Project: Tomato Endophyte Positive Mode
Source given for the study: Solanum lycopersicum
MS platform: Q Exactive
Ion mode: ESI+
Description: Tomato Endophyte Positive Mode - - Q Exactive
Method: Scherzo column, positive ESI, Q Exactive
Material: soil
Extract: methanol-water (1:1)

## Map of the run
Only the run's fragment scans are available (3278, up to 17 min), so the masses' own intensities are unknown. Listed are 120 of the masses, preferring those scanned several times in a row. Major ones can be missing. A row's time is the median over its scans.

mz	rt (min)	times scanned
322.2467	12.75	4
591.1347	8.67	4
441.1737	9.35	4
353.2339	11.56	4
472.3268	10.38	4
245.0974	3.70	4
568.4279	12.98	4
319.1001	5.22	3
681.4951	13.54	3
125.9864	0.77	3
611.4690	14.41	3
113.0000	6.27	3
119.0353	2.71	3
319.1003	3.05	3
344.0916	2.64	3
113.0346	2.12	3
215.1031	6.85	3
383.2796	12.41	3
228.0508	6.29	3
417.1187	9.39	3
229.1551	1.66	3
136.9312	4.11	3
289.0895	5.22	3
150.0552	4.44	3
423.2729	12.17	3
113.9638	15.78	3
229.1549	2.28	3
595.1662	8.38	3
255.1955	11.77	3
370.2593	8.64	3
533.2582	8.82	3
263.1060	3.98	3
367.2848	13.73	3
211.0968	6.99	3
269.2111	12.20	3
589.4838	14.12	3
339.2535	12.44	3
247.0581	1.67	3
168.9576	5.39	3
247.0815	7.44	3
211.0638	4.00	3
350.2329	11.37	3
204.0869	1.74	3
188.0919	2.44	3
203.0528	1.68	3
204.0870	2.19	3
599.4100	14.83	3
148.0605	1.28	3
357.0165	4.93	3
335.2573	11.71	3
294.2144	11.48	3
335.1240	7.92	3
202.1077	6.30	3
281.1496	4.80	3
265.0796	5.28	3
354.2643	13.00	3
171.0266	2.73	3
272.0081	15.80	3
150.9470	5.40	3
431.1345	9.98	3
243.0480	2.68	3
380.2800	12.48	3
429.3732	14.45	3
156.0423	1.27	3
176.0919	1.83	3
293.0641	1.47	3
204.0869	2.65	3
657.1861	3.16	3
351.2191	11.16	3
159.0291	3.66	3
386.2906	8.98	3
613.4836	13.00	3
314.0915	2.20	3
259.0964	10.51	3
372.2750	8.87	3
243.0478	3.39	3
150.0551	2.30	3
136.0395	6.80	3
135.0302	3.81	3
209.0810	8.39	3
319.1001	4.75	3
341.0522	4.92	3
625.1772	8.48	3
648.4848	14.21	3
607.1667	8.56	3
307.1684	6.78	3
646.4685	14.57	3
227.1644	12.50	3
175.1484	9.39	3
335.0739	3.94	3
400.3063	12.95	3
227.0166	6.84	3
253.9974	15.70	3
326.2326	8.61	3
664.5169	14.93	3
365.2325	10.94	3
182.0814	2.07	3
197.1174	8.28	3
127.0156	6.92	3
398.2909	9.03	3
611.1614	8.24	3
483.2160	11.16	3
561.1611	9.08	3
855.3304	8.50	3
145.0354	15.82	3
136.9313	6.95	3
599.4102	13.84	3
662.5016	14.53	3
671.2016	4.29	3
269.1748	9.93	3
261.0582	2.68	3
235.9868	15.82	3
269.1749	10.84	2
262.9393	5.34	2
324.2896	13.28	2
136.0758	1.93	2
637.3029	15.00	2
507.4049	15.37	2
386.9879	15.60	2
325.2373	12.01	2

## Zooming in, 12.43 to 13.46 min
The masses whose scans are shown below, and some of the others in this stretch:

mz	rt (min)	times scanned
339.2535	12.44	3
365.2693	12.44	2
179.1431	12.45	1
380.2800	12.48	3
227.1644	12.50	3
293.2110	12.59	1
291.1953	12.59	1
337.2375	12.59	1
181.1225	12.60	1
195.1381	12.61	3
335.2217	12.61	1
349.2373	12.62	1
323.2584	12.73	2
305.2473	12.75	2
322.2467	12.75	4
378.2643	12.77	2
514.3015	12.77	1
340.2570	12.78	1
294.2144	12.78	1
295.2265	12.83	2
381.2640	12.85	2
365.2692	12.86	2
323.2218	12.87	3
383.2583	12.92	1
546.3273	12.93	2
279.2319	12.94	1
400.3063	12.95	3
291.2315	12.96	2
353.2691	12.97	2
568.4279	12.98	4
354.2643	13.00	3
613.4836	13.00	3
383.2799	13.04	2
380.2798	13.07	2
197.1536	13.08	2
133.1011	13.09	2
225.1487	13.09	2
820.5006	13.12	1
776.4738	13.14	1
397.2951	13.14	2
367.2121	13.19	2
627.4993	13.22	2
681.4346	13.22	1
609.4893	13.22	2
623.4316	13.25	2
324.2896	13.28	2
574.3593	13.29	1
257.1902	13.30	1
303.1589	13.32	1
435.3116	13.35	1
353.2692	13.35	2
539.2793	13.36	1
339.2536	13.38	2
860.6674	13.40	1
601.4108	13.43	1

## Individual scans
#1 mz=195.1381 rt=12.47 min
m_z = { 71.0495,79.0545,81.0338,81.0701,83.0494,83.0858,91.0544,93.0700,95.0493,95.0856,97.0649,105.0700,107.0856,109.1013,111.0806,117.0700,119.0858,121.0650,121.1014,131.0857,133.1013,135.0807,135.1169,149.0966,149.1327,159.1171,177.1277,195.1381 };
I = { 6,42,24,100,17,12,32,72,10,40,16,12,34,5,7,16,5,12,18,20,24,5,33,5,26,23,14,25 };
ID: Composition C12H19O2+; not identified further. May be an in-source fragment. Estimated probability 1.00.
Peaks:
  195.1381 = precursor
  177.1277 = C12H17O+ (loss of H2O)
  159.1171 = C12H15+ (loss of 2 H2O)
  149.1327 = C11H17+ (loss of CH2O2)
  149.0966 = C10H13O+ (loss of C2H6O)
  135.1169 = C10H15+ (loss of C2H4O2)
  135.0807 = C9H11O+ (loss of C3H8O)
  133.1013 = C10H13+ (loss of C2H6O2)
  131.0857 = C10H11+
  121.1014 = C9H13+ (loss of C3H6O2)
  121.0650 = C8H9O+ (loss of C4H10O)
  119.0858 = C9H11+ (loss of C3H8O2)
  117.0700 = C9H9+
  111.0806 = C7H11O+ (loss of C5H8O)
  109.1013 = C8H13+ (loss of C4H6O2)
  107.0856 = C8H11+ (loss of C4H8O2)
  105.0700 = C8H9+ (loss of C4H10O2)
  97.0649 = C6H9O+ (loss of C6H10O)
  95.0856 = C7H11+ (loss of C5H8O2)
  95.0493 = C6H7O+ (loss of C6H12O)
  93.0700 = C7H9+ (loss of C5H10O2)
  91.0544 = C7H7+ (loss of C5H12O2)
  83.0858 = C6H11+ (loss of C6H8O2)
  83.0494 = C5H7O+ (loss of C7H12O)
  81.0701 = C6H9+ (loss of C6H10O2)
  81.0338 = C5H5O+ (loss of C7H14O)
  79.0545 = C6H7+ (loss of C6H12O2)
  71.0495 = C4H7O+ (loss of C8H12O)

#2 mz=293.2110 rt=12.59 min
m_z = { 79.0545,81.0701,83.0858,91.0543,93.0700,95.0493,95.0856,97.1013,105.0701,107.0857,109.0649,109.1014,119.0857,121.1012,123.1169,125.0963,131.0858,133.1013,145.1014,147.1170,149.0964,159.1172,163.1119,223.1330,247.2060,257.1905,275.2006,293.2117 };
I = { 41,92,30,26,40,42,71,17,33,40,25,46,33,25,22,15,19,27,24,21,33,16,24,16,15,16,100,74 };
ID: Composition C18H29O3+; not identified further. Estimated probability 1.00. Likely class: Fatty Acyls.
Peaks:
  293.2117 = precursor
  275.2006 = C18H27O2+ (loss of H2O)
  257.1905 = C18H25O+ (loss of 2 H2O)
  247.2060 = C17H27O+ (loss of CH2O2)
  223.1330 = C13H19O3+ (loss of C5H10)
  163.1119 = C11H15O+ (loss of C7H14O2)
  159.1172 = C12H15+ (loss of C6H14O3)
  149.0964 = C10H13O+ (loss of C8H16O2)
  147.1170 = C11H15+ (loss of C7H14O3)
  145.1014 = C11H13+ (loss of C7H16O3)
  133.1013 = C10H13+ (loss of C8H16O3)
  131.0858 = C10H11+ (loss of C8H18O3)
  125.0963 = C8H13O+ (loss of C10H16O2)
  123.1169 = C9H15+ (loss of C9H14O3)
  121.1012 = C9H13+ (loss of C9H16O3)
  119.0857 = C9H11+ (loss of C9H18O3)
  109.1014 = C8H13+ (loss of C10H16O3)
  109.0649 = C7H9O+ (loss of C11H20O2)
  107.0857 = C8H11+ (loss of C10H18O3)
  105.0701 = C8H9+ (loss of C10H20O3)
  97.1013 = C7H13+ (loss of C11H16O3)
  95.0856 = C7H11+ (loss of C11H18O3)
  95.0493 = C6H7O+ (loss of C12H22O2)
  93.0700 = C7H9+
  91.0543 = C7H7+
  83.0858 = C6H11+
  81.0701 = C6H9+
  79.0545 = C6H7+

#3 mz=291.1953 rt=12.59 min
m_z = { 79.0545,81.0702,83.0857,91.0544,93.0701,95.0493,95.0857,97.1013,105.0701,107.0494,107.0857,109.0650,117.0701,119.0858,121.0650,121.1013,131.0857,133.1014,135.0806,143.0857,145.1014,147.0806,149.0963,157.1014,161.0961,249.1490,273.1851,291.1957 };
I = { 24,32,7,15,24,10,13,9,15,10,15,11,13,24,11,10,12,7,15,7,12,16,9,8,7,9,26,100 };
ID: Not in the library, but it fragments like 8-[3-oxo-2-[(E)-pent-2-enyl]cyclopenten-1-yl]octanoic acid (CCC=CCC1=C(CCCCCCCC(=O)O)CCC1=O) offset by -2.0157 = -H2. That gives C18H26O3 ([M+H]+). Likely change: two fewer hydrogens (one more ring or double bond). The formula is firmer than the structure.
Peaks:
  291.1957 = precursor
  273.1851 = C18H25O2+ (loss of H2O)
  161.0961 = C11H13O+ (loss of C7H14O2)
  157.1014 = C12H13+ (loss of C6H14O3)
  149.0963 = C10H13O+ (loss of C8H14O2)
  147.0806 = C10H11O+ (loss of C8H16O2)
  145.1014 = C11H13+ (loss of C7H14O3)
  143.0857 = C11H11+ (loss of C7H16O3)
  135.0806 = C9H11O+ (loss of C9H16O2)
  133.1014 = C10H13+ (loss of C8H14O3)
  131.0857 = C10H11+ (loss of C8H16O3)
  121.1013 = C9H13+ (loss of C9H14O3)
  121.0650 = C8H9O+ (loss of C10H18O2)
  119.0858 = C9H11+ (loss of C9H16O3)
  117.0701 = C9H9+ (loss of C9H18O3)
  109.0650 = C7H9O+ (loss of C11H18O2)
  107.0857 = C8H11+ (loss of C10H16O3)
  107.0494 = C7H7O+ (loss of C11H20O2)
  105.0701 = C8H9+ (loss of C10H18O3)
  95.0857 = C7H11+ (loss of C11H16O3)
  95.0493 = C6H7O+ (loss of C12H20O2)
  93.0701 = C7H9+ (loss of C11H18O3)
  91.0544 = C7H7+
  81.0702 = C6H9+
  79.0545 = C6H7+

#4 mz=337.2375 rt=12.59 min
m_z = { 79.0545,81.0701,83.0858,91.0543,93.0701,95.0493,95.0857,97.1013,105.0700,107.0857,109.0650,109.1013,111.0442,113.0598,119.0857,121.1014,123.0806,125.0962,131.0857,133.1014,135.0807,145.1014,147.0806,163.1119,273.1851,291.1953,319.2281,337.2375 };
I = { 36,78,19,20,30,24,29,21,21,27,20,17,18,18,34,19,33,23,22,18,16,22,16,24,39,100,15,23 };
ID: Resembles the [M+H-H2O]+ spectrum of FA 18:3;O2 (m/z 293.2111); the precursor differs by +C2H4O. That gives C20H33O4+. Treat the relationship as a lead only.
Peaks:
  337.2375 = precursor
  319.2281 = C20H31O3+ (loss of H2O)
  163.1119 = C11H15O+ (loss of C9H18O3)
  145.1014 = C11H13+ (loss of C9H20O4)
  135.0807 = C9H11O+
  133.1014 = C10H13+
  131.0857 = C10H11+
  125.0962 = C8H13O+
  123.0806 = C8H11O+
  121.1014 = C9H13+
  119.0857 = C9H11+
  113.0598 = C6H9O2+
  109.1013 = C8H13+
  109.0650 = C7H9O+
  107.0857 = C8H11+
  105.0700 = C8H9+
  97.1013 = C7H13+
  95.0857 = C7H11+
  95.0493 = C6H7O+
  93.0701 = C7H9+
  91.0543 = C7H7+
  83.0858 = C6H11+
  81.0701 = C6H9+
  79.0545 = C6H7+

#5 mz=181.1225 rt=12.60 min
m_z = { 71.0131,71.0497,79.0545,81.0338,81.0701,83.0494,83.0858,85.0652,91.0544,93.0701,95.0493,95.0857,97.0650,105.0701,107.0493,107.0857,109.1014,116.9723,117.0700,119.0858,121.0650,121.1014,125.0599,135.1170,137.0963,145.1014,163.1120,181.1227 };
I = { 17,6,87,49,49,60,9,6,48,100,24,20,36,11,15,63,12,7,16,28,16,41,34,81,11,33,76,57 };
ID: Composition C11H17O2+; not identified further. May be an in-source fragment. Estimated probability 1.00.
Peaks:
  181.1227 = precursor
  163.1120 = C11H15O+ (loss of H2O)
  145.1014 = C11H13+ (loss of 2 H2O)
  137.0963 = C9H13O+ (loss of C2H4O)
  135.1170 = C10H15+ (loss of CH2O2)
  125.0599 = C7H9O2+ (loss of C4H8)
  121.1014 = C9H13+ (loss of C2H4O2)
  121.0650 = C8H9O+ (loss of C3H8O)
  119.0858 = C9H11+ (loss of C2H6O2)
  117.0700 = C9H9+
  109.1014 = C8H13+ (loss of C3H4O2)
  107.0857 = C8H11+ (loss of C3H6O2)
  107.0493 = C7H7O+ (loss of C4H10O)
  105.0701 = C8H9+ (loss of C3H8O2)
  97.0650 = C6H9O+ (loss of C5H8O)
  95.0857 = C7H11+ (loss of C4H6O2)
  95.0493 = C6H7O+ (loss of C5H10O)
  93.0701 = C7H9+ (loss of C4H8O2)
  91.0544 = C7H7+ (loss of C4H10O2)
  85.0652 = C5H9O+ (loss of C6H8O)
  83.0858 = C6H11+ (loss of C5H6O2)
  83.0494 = C5H7O+ (loss of C6H10O)
  81.0701 = C6H9+ (loss of C5H8O2)
  81.0338 = C5H5O+ (loss of C6H12O)
  79.0545 = C6H7+ (loss of C5H10O2)
  71.0497 = C4H7O+ (loss of C7H10O)
  71.0131 = C3H3O2+ (loss of C8H14)

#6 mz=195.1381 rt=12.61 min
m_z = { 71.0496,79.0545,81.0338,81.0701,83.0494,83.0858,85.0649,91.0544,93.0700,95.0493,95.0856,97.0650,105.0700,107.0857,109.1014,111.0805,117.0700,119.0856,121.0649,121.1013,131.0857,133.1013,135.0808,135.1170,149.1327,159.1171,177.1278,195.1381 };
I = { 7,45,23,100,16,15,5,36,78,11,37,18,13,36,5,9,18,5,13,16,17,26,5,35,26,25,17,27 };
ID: Composition C12H19O2+; not identified further. May be an in-source fragment. Estimated probability 1.00.
Peaks:
  195.1381 = precursor
  177.1278 = C12H17O+ (loss of H2O)
  159.1171 = C12H15+ (loss of 2 H2O)
  149.1327 = C11H17+ (loss of CH2O2)
  135.1170 = C10H15+ (loss of C2H4O2)
  135.0808 = C9H11O+ (loss of C3H8O)
  133.1013 = C10H13+ (loss of C2H6O2)
  131.0857 = C10H11+
  121.1013 = C9H13+ (loss of C3H6O2)
  121.0649 = C8H9O+ (loss of C4H10O)
  119.0856 = C9H11+ (loss of C3H8O2)
  117.0700 = C9H9+
  111.0805 = C7H11O+ (loss of C5H8O)
  109.1014 = C8H13+ (loss of C4H6O2)
  107.0857 = C8H11+ (loss of C4H8O2)
  105.0700 = C8H9+ (loss of C4H10O2)
  97.0650 = C6H9O+ (loss of C6H10O)
  95.0856 = C7H11+ (loss of C5H8O2)
  95.0493 = C6H7O+ (loss of C6H12O)
  93.0700 = C7H9+ (loss of C5H10O2)
  91.0544 = C7H7+ (loss of C5H12O2)
  85.0649 = C5H9O+ (loss of C7H10O)
  83.0858 = C6H11+ (loss of C6H8O2)
  83.0494 = C5H7O+ (loss of C7H12O)
  81.0701 = C6H9+ (loss of C6H10O2)
  81.0338 = C5H5O+ (loss of C7H14O)
  79.0545 = C6H7+ (loss of C6H12O2)
  71.0496 = C4H7O+ (loss of C8H12O)

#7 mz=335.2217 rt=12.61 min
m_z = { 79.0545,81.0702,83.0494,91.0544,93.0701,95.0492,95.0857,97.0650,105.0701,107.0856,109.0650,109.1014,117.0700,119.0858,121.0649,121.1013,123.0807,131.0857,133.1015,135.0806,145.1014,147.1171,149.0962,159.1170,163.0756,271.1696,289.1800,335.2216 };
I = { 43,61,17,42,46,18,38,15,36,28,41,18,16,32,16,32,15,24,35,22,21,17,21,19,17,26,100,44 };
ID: Composition C20H31O4+; not identified further. Estimated probability 0.99.
Peaks:
  335.2216 = precursor
  289.1800 = C18H25O3+ (loss of C2H6O)
  271.1696 = C18H23O2+
  163.0756 = C10H11O2+ (loss of C10H20O2)
  159.1170 = C12H15+ (loss of C8H16O4)
  149.0962 = C10H13O+ (loss of C10H18O3)
  147.1171 = C11H15+ (loss of C9H16O4)
  145.1014 = C11H13+ (loss of C9H18O4)
  135.0806 = C9H11O+
  133.1015 = C10H13+
  131.0857 = C10H11+
  123.0807 = C8H11O+
  121.1013 = C9H13+
  121.0649 = C8H9O+
  119.0858 = C9H11+
  117.0700 = C9H9+
  109.1014 = C8H13+
  109.0650 = C7H9O+
  107.0856 = C8H11+
  105.0701 = C8H9+
  97.0650 = C6H9O+
  95.0857 = C7H11+
  95.0492 = C6H7O+
  93.0701 = C7H9+
  91.0544 = C7H7+
  83.0494 = C5H7O+
  81.0702 = C6H9+
  79.0545 = C6H7+

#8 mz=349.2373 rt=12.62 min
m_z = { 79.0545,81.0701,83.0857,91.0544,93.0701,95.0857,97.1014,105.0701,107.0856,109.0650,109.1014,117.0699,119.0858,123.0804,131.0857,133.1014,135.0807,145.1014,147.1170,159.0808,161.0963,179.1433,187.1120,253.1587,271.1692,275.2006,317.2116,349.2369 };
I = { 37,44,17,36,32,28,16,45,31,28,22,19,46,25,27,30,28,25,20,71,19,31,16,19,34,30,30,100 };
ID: Composition C21H33O4+; not identified further. Estimated probability 1.00.
Peaks:
  349.2369 = precursor
  317.2116 = C20H29O3+ (loss of CH4O)
  275.2006 = C18H27O2+ (loss of C3H6O2)
  271.1692 = C18H23O2+
  253.1587 = C18H21O+
  187.1120 = C13H15O+ (loss of C8H18O3)
  179.1433 = C12H19O+ (loss of C9H14O3)
  161.0963 = C11H13O+ (loss of C10H20O3)
  159.0808 = C11H11O+ (loss of C10H22O3)
  147.1170 = C11H15+
  145.1014 = C11H13+
  135.0807 = C9H11O+
  133.1014 = C10H13+
  131.0857 = C10H11+
  123.0804 = C8H11O+
  119.0858 = C9H11+
  117.0699 = C9H9+
  109.1014 = C8H13+
  109.0650 = C7H9O+
  107.0856 = C8H11+
  105.0701 = C8H9+
  97.1014 = C7H13+
  95.0857 = C7H11+
  93.0701 = C7H9+
  91.0544 = C7H7+
  83.0857 = C6H11+
  81.0701 = C6H9+
  79.0545 = C6H7+

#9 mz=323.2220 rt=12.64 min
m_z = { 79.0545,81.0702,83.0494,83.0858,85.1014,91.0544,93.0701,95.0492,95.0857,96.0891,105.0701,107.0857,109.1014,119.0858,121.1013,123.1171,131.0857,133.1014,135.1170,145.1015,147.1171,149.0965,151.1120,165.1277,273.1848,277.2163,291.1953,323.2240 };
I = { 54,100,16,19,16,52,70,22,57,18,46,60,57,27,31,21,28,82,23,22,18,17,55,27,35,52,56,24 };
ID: Composition C19H31O4+; not identified further. Estimated probability 1.00.
Peaks:
  323.2240 = precursor
  291.1953 = C18H27O3+ (loss of CH4O)
  277.2163 = C18H29O2+ (loss of CH2O2)
  273.1848 = C18H25O2+
  165.1277 = C11H17O+ (loss of C8H14O3)
  151.1120 = C10H15O+ (loss of C9H16O3)
  149.0965 = C10H13O+ (loss of C9H18O3)
  147.1171 = C11H15+ (loss of C8H16O4)
  145.1015 = C11H13+ (loss of C8H18O4)
  135.1170 = C10H15+ (loss of C9H16O4)
  133.1014 = C10H13+ (loss of C9H18O4)
  131.0857 = C10H11+ (loss of C9H20O4)
  123.1171 = C9H15+
  121.1013 = C9H13+
  119.0858 = C9H11+
  109.1014 = C8H13+
  107.0857 = C8H11+
  105.0701 = C8H9+
  95.0857 = C7H11+
  95.0492 = C6H7O+
  93.0701 = C7H9+
  91.0544 = C7H7+
  85.1014 = C6H13+
  83.0858 = C6H11+
  83.0494 = C5H7O+
  81.0702 = C6H9+
  79.0545 = C6H7+

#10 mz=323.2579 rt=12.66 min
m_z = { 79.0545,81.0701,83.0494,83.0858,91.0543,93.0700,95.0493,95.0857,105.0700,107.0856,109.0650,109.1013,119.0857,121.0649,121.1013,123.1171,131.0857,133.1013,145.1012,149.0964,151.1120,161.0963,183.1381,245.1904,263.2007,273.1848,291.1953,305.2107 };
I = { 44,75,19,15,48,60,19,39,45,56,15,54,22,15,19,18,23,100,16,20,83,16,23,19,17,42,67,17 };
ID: Likely formula C20H34O3 ([M+H]+, ion C20H35O3+). Estimated probability 0.87.
Peaks:
  263.2007 = C17H27O2+ (loss of C3H8O)
  245.1904 = C17H25O+
  183.1381 = C11H19O2+ (loss of C9H16O)
  161.0963 = C11H13O+
  151.1120 = C10H15O+ (loss of C10H20O2)
  149.0964 = C10H13O+ (loss of C10H22O2)
  145.1012 = C11H13+
  133.1013 = C10H13+ (loss of C10H22O3)
  131.0857 = C10H11+
  123.1171 = C9H15+
  121.1013 = C9H13+
  121.0649 = C8H9O+
  119.0857 = C9H11+
  109.1013 = C8H13+
  109.0650 = C7H9O+
  107.0856 = C8H11+
  105.0700 = C8H9+
  95.0857 = C7H11+
  95.0493 = C6H7O+
  93.0700 = C7H9+
  91.0543 = C7H7+
  83.0858 = C6H11+
  83.0494 = C5H7O+
  81.0701 = C6H9+
  79.0545 = C6H7+

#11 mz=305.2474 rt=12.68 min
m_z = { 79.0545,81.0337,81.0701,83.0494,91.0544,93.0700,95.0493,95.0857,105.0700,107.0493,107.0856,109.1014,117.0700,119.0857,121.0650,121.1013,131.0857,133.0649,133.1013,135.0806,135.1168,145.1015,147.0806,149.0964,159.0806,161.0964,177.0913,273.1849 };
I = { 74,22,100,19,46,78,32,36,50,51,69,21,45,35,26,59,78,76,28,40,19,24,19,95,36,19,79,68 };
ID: Composition C20H33O2+; not identified further. Estimated probability 1.00.
Peaks:
  177.0913 = C11H13O2+ (loss of C9H20)
  161.0964 = C11H13O+ (loss of C9H20O)
  159.0806 = C11H11O+
  149.0964 = C10H13O+ (loss of C10H20O)
  147.0806 = C10H11O+ (loss of C10H22O)
  145.1015 = C11H13+ (loss of C9H20O2)
  135.1168 = C10H15+ (loss of C10H18O2)
  135.0806 = C9H11O+ (loss of C11H22O)
  133.1013 = C10H13+ (loss of C10H20O2)
  133.0649 = C9H9O+ (loss of C11H24O)
  131.0857 = C10H11+ (loss of C10H22O2)
  121.1013 = C9H13+ (loss of C11H20O2)
  121.0650 = C8H9O+ (loss of C12H24O)
  119.0857 = C9H11+ (loss of C11H22O2)
  117.0700 = C9H9+ (loss of C11H24O2)
  109.1014 = C8H13+ (loss of C12H20O2)
  107.0856 = C8H11+ (loss of C12H22O2)
  107.0493 = C7H7O+ (loss of C13H26O)
  105.0700 = C8H9+
  95.0857 = C7H11+
  95.0493 = C6H7O+
  93.0700 = C7H9+
  91.0544 = C7H7+
  83.0494 = C5H7O+
  81.0701 = C6H9+
  81.0337 = C5H5O+
  79.0545 = C6H7+

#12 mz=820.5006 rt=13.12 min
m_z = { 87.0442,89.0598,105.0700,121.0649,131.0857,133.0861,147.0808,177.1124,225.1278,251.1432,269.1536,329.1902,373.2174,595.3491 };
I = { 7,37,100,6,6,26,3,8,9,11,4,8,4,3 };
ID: By mass alone: 133.0861 C6H13O3+, 131.0857 C10H11+, 121.0649 C8H9O+, 105.0700 C8H9+, 89.0598 C4H9O2+, 87.0442 C4H7O2+. Often a marker: 133.0861 (polyethylene glycol unit), 89.0598 (polyethylene glycol unit); isomers are possible.

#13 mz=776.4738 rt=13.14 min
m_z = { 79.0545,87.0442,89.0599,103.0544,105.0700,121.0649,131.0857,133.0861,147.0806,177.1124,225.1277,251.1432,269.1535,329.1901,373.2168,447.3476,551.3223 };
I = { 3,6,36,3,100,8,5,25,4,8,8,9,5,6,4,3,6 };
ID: By mass alone: 133.0861 C6H13O3+, 131.0857 C10H11+, 121.0649 C8H9O+, 105.0700 C8H9+, 89.0599 C4H9O2+, 87.0442 C4H7O2+. Often a marker: 133.0861 (polyethylene glycol unit), 89.0599 (polyethylene glycol unit); isomers are possible.

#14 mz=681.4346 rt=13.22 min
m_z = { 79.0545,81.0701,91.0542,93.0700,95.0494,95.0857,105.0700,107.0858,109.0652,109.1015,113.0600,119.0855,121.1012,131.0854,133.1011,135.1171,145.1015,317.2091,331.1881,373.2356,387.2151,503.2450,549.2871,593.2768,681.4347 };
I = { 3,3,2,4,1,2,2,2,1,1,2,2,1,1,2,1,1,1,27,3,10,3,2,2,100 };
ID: Likely formula C39H62O8 ([M+Na]+, ion C39H62NaO8+). Estimated probability 0.83.
Peaks:
  681.4347 = precursor
  387.2151 = C21H32NaO5+
  373.2356 = C21H34NaO4+
  331.1881 = C18H28NaO4+
  133.1011 = C10H13+
  121.1012 = C9H13+
  119.0855 = C9H11+
  113.0600 = C6H9O2+
  109.1015 = C8H13+
  109.0652 = C7H9O+
  107.0858 = C8H11+
  105.0700 = C8H9+
  95.0857 = C7H11+
  95.0494 = C6H7O+
  93.0700 = C7H9+
  91.0542 = C7H7+
  81.0701 = C6H9+
  79.0545 = C6H7+

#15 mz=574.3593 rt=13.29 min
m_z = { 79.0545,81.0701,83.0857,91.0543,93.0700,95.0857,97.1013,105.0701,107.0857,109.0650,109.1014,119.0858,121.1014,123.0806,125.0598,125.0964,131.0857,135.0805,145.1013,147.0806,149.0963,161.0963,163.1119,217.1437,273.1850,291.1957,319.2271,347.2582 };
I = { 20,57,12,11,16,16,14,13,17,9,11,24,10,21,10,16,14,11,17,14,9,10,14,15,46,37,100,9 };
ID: Best ion formula, uncertain: C29H52NO10+. Estimated probability 0.76.
Peaks:
  347.2582 = C22H35O3+
  319.2271 = C20H31O3+
  291.1957 = C18H27O3+
  273.1850 = C18H25O2+
  217.1437 = C11H21O4+
  163.1119 = C11H15O+
  161.0963 = C11H13O+
  149.0963 = C10H13O+
  147.0806 = C10H11O+
  145.1013 = C11H13+
  135.0805 = C9H11O+
  131.0857 = C10H11+
  125.0964 = C8H13O+
  125.0598 = C7H9O2+
  123.0806 = C8H11O+
  121.1014 = C9H13+
  119.0858 = C9H11+
  109.1014 = C8H13+
  109.0650 = C7H9O+
  107.0857 = C8H11+
  105.0701 = C8H9+
  97.1013 = C7H13+
  95.0857 = C7H11+
  93.0700 = C7H9+
  91.0543 = C7H7+
  83.0857 = C6H11+
  81.0701 = C6H9+
  79.0545 = C6H7+

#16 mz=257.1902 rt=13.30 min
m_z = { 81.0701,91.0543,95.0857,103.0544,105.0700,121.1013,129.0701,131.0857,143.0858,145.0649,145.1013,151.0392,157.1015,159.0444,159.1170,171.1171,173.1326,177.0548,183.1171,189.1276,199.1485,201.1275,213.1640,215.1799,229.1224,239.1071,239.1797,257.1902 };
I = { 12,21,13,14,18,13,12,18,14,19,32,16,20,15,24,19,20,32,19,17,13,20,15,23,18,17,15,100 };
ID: Likely formula C18H26O2 ([M+H-H2O]+, ion C18H25O+). Estimated probability 0.75. Likely class: Prenol lipids. A better scan would help confirm this.
Peaks:
  257.1902 = precursor
  239.1797 = C18H23+ (loss of H2O)
  215.1799 = C16H23+ (loss of C2H2O)
  213.1640 = C16H21+ (loss of C2H4O)
  201.1275 = C14H17O+ (loss of C4H8)
  199.1485 = C15H19+ (loss of C3H6O)
  189.1276 = C13H17O+ (loss of C5H8)
  183.1171 = C14H15+ (loss of C4H10O)
  173.1326 = C13H17+ (loss of C5H8O)
  171.1171 = C13H15+ (loss of C5H10O)
  159.1170 = C12H15+ (loss of C6H10O)
  157.1015 = C12H13+ (loss of C6H12O)
  145.1013 = C11H13+ (loss of C7H12O)
  145.0649 = C10H9O+ (loss of C8H16)
  143.0858 = C11H11+ (loss of C7H14O)
  131.0857 = C10H11+ (loss of C8H14O)
  129.0701 = C10H9+ (loss of C8H16O)
  121.1013 = C9H13+ (loss of C9H12O)
  105.0700 = C8H9+ (loss of C10H16O)
  103.0544 = C8H7+ (loss of C10H18O)
  95.0857 = C7H11+ (loss of C11H14O)
  91.0543 = C7H7+ (loss of C11H18O)
  81.0701 = C6H9+ (loss of C12H16O)
Chance of each structure for C18H26O2 [M+H-H2O]+:
  0.30 CC(=O)C=CC=C(C)C=CC1=C(C)C(O)CCC1(C)C
  0.04 CC(=O)C=CC=C(C)C=CC1C(C)=CC(O)CC1(C)C
  0.66 none of these

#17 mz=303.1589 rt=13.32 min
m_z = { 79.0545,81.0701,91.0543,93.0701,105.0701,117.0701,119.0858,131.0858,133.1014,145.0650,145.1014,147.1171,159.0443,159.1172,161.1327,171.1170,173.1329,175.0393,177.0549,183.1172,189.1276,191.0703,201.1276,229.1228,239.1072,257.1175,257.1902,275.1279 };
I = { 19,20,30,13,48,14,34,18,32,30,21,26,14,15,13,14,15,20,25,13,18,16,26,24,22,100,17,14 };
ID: Best ion formula, uncertain: C18H23O4+. Estimated probability 0.76.
Peaks:
  275.1279 = C16H19O4+ (loss of C2H4)
  257.1175 = C16H17O3+ (loss of C2H6O)
  239.1072 = C16H15O2+
  229.1228 = C15H17O2+ (loss of C3H6O2)
  201.1276 = C14H17O+ (loss of C4H6O3)
  191.0703 = C11H11O3+ (loss of C7H12O)
  189.1276 = C13H17O+ (loss of C5H6O3)
  183.1172 = C14H15+ (loss of C4H8O4)
  177.0549 = C10H9O3+ (loss of C8H14O)
  175.0393 = C10H7O3+ (loss of C8H16O)
  173.1329 = C13H17+ (loss of C5H6O4)
  171.1170 = C13H15+ (loss of C5H8O4)
  161.1327 = C12H17+ (loss of C6H6O4)
  159.1172 = C12H15+ (loss of C6H8O4)
  159.0443 = C10H7O2+ (loss of C8H16O2)
  147.1171 = C11H15+ (loss of C7H8O4)
  145.1014 = C11H13+ (loss of C7H10O4)
  145.0650 = C10H9O+ (loss of C8H14O3)
  133.1014 = C10H13+ (loss of C8H10O4)
  131.0858 = C10H11+ (loss of C8H12O4)
  119.0858 = C9H11+ (loss of C9H12O4)
  117.0701 = C9H9+ (loss of C9H14O4)
  105.0701 = C8H9+ (loss of C10H14O4)
  93.0701 = C7H9+
  91.0543 = C7H7+
  81.0701 = C6H9+
  79.0545 = C6H7+

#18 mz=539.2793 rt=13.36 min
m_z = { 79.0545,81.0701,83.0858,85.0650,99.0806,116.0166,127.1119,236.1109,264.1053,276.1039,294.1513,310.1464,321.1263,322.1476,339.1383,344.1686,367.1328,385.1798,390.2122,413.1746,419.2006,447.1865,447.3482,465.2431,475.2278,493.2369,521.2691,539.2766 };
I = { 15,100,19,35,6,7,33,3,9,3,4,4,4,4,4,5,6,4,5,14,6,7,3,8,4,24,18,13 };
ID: Best ion formula, uncertain: C27H43N2O7S+. Estimated probability 0.56.
Peaks:
  539.2766 = precursor
  521.2691 = C27H41N2O6S+ (loss of H2O)
  493.2369 = C25H37N2O6S+ (loss of C2H6O)
  475.2278 = C25H35N2O5S+
  465.2431 = C24H37N2O5S+ (loss of C3H6O2)
  419.2006 = C22H31N2O4S+ (loss of C5H12O3)
  413.1746 = C19H29N2O6S+ (loss of C8H14O)
  367.1328 = C17H23N2O5S+ (loss of C10H20O2)
  344.1686 = C20H26NO2S+ (loss of C7H17NO5)
  310.1464 = C16H24NO3S+
  294.1513 = C16H24NO2S+
  264.1053 = C14H18NO2S+
  127.1119 = C8H15O+
  116.0166 = C4H6NOS+
  99.0806 = C6H11O+
  85.0650 = C5H9O+
  83.0858 = C6H11+
  81.0701 = C6H9+
  79.0545 = C6H7+

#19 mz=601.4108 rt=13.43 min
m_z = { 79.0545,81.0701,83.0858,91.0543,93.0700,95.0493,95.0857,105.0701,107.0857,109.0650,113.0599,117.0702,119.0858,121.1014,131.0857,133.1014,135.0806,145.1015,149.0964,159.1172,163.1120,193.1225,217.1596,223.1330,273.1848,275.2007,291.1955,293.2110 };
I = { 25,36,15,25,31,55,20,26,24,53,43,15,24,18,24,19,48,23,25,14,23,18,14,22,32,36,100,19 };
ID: Best ion formula, uncertain: C36H57O7+. Another ion of the same compound would help confirm this. Estimated probability 0.63.
Peaks:
  293.2110 = C18H29O3+
  291.1955 = C18H27O3+
  275.2007 = C18H27O2+
  273.1848 = C18H25O2+
  223.1330 = C13H19O3+
  217.1596 = C15H21O+
  193.1225 = C12H17O2+
  163.1120 = C11H15O+
  159.1172 = C12H15+
  149.0964 = C10H13O+
  145.1015 = C11H13+
  135.0806 = C9H11O+
  133.1014 = C10H13+
  131.0857 = C10H11+
  121.1014 = C9H13+
  119.0858 = C9H11+
  117.0702 = C9H9+
  113.0599 = C6H9O2+
  109.0650 = C7H9O+
  107.0857 = C8H11+
  105.0701 = C8H9+
  95.0857 = C7H11+
  95.0493 = C6H7O+
  93.0700 = C7H9+
  91.0543 = C7H7+
  83.0858 = C6H11+
  81.0701 = C6H9+
  79.0545 = C6H7+

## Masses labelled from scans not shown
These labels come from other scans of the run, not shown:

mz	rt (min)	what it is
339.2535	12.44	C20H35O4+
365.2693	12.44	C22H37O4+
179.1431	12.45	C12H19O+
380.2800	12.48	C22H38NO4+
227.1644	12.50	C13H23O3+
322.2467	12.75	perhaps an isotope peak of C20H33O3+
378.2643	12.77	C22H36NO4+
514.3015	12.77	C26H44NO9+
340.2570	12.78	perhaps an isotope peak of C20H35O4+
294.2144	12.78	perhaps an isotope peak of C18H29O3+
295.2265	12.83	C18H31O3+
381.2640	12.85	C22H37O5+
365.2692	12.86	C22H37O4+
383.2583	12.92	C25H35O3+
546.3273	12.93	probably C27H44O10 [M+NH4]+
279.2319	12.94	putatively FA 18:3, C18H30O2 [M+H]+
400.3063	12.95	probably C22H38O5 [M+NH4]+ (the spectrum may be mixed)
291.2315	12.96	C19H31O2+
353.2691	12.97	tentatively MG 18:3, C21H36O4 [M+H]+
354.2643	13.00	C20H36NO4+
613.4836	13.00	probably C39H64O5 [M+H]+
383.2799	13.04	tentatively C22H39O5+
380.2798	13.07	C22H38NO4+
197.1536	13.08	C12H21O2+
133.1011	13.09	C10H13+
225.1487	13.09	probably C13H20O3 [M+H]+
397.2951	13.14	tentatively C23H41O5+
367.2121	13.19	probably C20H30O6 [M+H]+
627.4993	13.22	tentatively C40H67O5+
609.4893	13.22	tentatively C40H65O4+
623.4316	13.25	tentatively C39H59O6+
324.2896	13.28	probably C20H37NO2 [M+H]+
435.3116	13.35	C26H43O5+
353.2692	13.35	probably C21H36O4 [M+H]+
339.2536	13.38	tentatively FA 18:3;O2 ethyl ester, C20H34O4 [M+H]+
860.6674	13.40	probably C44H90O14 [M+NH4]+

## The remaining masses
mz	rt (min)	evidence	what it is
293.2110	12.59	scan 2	C18H29O3+
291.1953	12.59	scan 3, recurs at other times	probably C18H26O3 [M+H]+ (perhaps background, or a peak's tail)
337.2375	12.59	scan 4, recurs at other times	C20H33O4+ (perhaps background, or a peak's tail)
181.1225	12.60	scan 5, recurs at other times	C11H17O2+ (perhaps background, or a peak's tail)
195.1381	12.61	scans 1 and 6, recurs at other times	C12H19O2+ (perhaps background, or a peak's tail)
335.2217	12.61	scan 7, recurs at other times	C20H31O4+ (perhaps background, or a peak's tail)
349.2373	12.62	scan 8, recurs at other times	C21H33O4+ (perhaps background, or a peak's tail)
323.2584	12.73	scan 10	probably C20H34O3 [M+H]+
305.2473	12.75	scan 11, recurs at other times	C20H33O2+ (perhaps background, or a peak's tail)
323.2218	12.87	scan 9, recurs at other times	C19H31O4+ (perhaps background, or a peak's tail)
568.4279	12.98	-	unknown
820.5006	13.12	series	likely an ethoxylated polymer, one of a series 44.026 Da apart in neutral mass
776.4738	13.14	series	likely an ethoxylated polymer, one of a series 44.026 Da apart in neutral mass
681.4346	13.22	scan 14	probably C39H62O8 [M+Na]+
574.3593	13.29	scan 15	tentatively C29H52NO10+
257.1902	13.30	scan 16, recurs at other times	probably C18H26O2 [M+H-H2O]+ (perhaps background, or a peak's tail)
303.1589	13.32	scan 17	tentatively C18H23O4+
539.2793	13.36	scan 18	tentatively C27H43N2O7S+
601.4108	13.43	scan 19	tentatively C36H57O7+